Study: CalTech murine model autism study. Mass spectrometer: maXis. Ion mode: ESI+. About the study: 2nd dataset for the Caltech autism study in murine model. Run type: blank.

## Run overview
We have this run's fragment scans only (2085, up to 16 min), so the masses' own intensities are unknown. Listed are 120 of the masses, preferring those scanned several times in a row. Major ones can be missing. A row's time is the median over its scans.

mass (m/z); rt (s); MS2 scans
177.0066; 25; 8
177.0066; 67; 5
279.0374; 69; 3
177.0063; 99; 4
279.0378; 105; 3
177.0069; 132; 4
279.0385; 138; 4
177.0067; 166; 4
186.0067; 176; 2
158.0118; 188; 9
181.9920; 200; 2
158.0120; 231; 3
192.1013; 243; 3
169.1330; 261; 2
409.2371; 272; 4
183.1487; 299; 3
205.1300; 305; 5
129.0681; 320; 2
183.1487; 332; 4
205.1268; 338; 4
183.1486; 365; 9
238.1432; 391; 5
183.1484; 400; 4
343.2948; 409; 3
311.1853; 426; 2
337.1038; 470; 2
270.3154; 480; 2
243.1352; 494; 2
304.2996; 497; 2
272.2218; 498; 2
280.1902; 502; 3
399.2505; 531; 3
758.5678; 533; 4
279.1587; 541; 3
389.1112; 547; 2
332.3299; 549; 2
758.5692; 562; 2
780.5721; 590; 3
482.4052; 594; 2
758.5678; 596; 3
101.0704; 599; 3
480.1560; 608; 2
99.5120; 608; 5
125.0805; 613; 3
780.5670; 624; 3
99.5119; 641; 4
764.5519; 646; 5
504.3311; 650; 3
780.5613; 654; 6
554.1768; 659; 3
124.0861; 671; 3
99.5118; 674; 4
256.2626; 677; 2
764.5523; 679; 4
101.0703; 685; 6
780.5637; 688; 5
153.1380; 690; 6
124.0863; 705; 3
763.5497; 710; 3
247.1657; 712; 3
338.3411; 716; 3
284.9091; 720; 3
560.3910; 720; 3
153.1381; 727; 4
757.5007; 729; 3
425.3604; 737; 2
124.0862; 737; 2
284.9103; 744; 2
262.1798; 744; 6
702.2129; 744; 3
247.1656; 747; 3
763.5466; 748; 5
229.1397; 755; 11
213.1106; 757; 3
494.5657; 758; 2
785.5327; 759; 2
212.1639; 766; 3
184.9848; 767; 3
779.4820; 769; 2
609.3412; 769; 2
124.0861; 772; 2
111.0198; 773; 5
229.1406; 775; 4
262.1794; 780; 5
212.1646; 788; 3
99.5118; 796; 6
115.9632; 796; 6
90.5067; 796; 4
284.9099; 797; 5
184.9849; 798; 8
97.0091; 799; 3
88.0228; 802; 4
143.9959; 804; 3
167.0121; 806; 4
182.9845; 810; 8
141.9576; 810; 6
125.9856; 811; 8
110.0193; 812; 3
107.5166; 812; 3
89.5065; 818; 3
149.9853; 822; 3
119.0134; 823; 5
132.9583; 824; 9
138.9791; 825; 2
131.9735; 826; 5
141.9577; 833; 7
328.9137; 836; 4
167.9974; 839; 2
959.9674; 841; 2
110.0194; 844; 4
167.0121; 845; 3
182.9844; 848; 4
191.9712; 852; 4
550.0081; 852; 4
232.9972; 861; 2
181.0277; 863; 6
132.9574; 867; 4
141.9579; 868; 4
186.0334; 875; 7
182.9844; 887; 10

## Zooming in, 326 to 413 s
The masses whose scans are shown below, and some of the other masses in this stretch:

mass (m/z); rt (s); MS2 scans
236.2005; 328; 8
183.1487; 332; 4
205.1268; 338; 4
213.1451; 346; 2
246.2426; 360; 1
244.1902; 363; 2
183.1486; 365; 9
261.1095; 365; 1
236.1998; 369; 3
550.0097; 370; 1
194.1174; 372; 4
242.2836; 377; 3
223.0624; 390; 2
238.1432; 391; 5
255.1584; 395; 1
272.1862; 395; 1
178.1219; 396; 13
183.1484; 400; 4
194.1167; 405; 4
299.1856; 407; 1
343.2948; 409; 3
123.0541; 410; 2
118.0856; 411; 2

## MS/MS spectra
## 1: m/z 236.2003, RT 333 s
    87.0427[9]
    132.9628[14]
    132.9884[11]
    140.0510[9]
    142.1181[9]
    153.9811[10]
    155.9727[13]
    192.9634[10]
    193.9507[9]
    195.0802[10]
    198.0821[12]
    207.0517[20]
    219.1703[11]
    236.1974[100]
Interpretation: Formula: undetermined. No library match.

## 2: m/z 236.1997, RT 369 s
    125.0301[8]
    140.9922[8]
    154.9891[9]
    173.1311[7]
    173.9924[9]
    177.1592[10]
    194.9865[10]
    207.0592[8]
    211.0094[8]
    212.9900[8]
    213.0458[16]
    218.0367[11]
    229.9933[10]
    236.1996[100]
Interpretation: Formula: undetermined. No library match.

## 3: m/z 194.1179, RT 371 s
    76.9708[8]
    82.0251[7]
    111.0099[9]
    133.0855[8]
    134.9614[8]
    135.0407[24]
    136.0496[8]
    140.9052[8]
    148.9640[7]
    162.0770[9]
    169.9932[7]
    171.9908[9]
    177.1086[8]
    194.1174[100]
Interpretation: Tentative composition C11H16NO2+. A better scan would help confirm this.

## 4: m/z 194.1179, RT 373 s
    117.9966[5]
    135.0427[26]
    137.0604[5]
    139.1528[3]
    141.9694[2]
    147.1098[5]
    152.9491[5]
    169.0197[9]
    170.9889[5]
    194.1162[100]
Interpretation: Tentative composition C11H16NO2+.

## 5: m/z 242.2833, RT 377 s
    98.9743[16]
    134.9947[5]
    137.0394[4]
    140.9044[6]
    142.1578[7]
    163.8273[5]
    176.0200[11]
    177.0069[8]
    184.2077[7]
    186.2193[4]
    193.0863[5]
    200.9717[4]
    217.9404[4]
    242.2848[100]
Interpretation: Tentative composition C16H36N+.

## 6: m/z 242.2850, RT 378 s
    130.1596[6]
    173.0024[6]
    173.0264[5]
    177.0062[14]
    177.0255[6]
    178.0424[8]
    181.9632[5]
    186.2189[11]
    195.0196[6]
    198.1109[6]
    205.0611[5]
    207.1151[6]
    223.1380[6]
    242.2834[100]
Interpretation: Tentative composition C16H36N+.

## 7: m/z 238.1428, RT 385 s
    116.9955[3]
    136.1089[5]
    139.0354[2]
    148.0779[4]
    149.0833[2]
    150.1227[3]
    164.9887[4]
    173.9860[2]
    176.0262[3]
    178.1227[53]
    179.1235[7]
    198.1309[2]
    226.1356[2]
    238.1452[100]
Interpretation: Tentative composition C13H20NO3+. A better scan would help confirm this. Confidence 0.78.
Annotated peaks:
  178.1227: C11H16NO+
  238.1452: C13H20NO3+ precursor

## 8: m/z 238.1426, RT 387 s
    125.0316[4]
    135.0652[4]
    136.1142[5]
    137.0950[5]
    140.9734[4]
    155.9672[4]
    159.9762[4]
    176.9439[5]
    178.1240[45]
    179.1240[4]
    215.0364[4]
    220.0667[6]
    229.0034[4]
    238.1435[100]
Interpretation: Tentative composition C13H20NO3+. A better scan would help confirm this.

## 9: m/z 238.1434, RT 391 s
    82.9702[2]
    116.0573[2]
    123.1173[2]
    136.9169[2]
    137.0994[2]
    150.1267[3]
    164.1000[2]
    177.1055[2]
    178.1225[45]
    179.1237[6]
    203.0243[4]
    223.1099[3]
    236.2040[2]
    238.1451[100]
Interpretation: Tentative composition C13H20NO3+. A better scan would help confirm this. Confidence 0.84.
Annotated peaks:
  123.1173: C9H15+
  150.1267: C10H16N+
  178.1225: C11H16NO+
  238.1451: C13H20NO3+ precursor

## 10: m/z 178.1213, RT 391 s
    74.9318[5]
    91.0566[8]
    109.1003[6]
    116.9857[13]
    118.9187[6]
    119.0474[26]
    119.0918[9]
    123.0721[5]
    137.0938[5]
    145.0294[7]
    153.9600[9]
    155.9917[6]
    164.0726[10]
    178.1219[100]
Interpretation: The ion is C11H16NO+. A better scan would help confirm this.

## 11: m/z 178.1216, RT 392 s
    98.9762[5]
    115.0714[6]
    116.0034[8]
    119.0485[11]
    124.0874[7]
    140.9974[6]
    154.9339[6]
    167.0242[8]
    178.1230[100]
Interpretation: The ion is C11H16NO+. A better scan would help confirm this.

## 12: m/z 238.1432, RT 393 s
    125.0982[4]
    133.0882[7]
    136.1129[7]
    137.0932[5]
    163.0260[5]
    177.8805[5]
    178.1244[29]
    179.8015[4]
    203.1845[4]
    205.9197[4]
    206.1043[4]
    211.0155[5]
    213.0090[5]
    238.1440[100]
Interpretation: Tentative composition C13H20NO3+. A better scan would help confirm this.

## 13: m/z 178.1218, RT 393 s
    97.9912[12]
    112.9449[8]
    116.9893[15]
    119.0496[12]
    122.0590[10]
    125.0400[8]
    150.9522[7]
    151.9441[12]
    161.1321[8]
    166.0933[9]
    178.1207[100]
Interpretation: Tentative composition C11H16NO+. A better scan would help confirm this.

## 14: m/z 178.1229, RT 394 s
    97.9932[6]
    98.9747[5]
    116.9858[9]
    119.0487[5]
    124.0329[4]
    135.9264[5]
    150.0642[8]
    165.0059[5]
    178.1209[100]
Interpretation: Tentative composition C11H16NO+. A better scan would help confirm this.

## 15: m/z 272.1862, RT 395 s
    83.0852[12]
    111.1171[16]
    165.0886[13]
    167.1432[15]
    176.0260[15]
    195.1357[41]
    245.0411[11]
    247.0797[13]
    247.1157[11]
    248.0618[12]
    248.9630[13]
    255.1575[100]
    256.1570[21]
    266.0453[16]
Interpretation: Tentative composition C14H26NO4+. Much of the strong signal is not assigned to this ion.

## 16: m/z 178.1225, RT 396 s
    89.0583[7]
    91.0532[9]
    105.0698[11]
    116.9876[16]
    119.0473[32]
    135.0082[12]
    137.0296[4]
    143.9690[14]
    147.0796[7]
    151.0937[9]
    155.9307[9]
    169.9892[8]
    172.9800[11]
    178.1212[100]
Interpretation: The ion is C11H16NO+.

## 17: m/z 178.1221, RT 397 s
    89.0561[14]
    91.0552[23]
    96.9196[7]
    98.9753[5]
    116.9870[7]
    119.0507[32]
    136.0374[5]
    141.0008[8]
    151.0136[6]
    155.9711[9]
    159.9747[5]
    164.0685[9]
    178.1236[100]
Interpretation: Tentative composition C11H16NO+.

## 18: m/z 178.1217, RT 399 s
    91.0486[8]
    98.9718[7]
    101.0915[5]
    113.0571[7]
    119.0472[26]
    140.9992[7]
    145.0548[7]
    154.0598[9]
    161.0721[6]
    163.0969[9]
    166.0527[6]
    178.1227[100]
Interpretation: The ion is C11H16NO+. A better scan would help confirm this.

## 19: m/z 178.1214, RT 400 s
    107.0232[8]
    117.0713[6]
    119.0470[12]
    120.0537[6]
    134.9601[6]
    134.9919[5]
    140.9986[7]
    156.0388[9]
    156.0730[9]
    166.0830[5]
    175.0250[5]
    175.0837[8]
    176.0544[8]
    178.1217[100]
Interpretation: Tentative composition C11H16NO+. A better scan would help confirm this.

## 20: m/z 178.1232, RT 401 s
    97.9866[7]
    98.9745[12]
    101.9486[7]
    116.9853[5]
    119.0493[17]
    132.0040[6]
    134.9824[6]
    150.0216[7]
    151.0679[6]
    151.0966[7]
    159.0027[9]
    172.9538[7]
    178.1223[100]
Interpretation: Tentative composition C11H16NO+. A better scan would help confirm this.

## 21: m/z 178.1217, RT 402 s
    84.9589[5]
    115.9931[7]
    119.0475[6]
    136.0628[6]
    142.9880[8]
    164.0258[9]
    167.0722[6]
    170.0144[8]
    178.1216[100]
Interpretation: Tentative composition C11H16NO+. A better scan would help confirm this.

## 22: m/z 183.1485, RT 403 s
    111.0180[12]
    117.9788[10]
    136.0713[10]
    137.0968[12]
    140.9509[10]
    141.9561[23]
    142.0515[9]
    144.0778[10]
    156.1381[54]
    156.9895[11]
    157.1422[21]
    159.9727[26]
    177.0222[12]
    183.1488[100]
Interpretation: Tentative composition C10H19N2O+. This spectrum alone may not be enough to confirm it.

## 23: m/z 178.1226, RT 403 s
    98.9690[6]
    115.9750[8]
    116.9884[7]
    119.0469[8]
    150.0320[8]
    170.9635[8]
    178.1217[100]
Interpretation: Tentative composition C11H16NO+. A better scan would help confirm this.

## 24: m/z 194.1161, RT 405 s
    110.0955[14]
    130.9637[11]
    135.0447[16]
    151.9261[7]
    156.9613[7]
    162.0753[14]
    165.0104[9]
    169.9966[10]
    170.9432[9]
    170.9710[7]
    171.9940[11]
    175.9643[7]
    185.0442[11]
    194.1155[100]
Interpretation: Tentative composition C11H16NO2+. A better scan would help confirm this.

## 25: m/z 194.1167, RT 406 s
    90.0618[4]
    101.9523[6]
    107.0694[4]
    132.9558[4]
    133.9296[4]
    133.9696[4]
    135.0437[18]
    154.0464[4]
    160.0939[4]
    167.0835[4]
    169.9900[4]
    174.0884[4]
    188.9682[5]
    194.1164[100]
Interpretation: Tentative composition C11H16NO2+. A better scan would help confirm this.

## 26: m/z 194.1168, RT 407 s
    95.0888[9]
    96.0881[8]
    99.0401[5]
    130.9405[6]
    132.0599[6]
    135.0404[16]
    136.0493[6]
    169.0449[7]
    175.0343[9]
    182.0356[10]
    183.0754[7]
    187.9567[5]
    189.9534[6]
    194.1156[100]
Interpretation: Tentative composition C11H16NO2+. A better scan would help confirm this.

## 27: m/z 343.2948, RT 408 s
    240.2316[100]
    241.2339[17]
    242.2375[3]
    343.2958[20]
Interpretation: The ion is C19H39N2O3+. Confidence 1.00. Class: Carboxylic acids and derivatives.
Annotated peaks:
  240.2316: C15H30NO+
  343.2958: C19H39N2O3+ precursor

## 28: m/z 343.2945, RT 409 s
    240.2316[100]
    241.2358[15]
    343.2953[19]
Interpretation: The ion is C19H39N2O3+. Confidence 1.00.
Annotated peaks:
  240.2316: C15H30NO+
  343.2953: C19H39N2O3+ precursor

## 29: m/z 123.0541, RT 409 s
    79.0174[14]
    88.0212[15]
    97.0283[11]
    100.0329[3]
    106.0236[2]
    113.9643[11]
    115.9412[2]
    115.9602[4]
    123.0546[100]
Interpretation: Tentative composition C6H7N2O+. A better scan would help confirm this.

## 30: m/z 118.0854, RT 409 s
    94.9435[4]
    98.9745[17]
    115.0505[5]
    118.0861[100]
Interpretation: Tentative composition C5H12NO2+. A better scan would help confirm this.

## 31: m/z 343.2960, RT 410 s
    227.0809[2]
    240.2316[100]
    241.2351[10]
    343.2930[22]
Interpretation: The ion is C19H39N2O3+. Confidence 0.98. Class: Carboxylic acids and derivatives. A better scan would help confirm this.
Annotated peaks:
  240.2316: C15H30NO+
  343.2930: C19H39N2O3+ precursor

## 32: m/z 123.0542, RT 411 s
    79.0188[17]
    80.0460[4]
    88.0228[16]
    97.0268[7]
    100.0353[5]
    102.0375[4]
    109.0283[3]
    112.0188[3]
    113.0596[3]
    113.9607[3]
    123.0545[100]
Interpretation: Tentative composition C6H7N2O+. A better scan would help confirm this.

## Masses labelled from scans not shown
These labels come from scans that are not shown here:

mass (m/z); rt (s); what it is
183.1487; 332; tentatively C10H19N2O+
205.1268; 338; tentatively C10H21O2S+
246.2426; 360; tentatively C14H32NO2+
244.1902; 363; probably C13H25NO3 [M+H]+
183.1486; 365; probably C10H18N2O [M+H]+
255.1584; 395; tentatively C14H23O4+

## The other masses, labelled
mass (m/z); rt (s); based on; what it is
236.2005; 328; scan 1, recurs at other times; unknown (perhaps background, or a peak's tail)
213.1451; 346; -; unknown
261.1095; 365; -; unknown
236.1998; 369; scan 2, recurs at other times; unknown (perhaps background, or a peak's tail)
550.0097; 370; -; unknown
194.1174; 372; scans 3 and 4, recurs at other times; tentatively C11H16NO2+ (perhaps background, or a peak's tail)
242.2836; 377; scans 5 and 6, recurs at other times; tentatively C16H36N+ (perhaps background, or a peak's tail)
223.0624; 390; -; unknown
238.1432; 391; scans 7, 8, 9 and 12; tentatively C13H20NO3+
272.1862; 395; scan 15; tentatively C14H26NO4+ (the spectrum may be mixed)
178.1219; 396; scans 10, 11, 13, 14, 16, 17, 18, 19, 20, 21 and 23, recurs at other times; probably C11H16NO+ (perhaps background, or a peak's tail)
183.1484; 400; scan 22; tentatively C10H19N2O+
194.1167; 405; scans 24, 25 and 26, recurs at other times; tentatively C11H16NO2+ (perhaps background, or a peak's tail)
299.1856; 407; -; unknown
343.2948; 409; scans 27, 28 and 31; C19H39N2O3+
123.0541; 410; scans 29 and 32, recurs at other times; tentatively C6H7N2O+ (perhaps background, or a peak's tail)
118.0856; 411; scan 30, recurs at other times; tentatively C5H12NO2+ (perhaps background, or a peak's tail)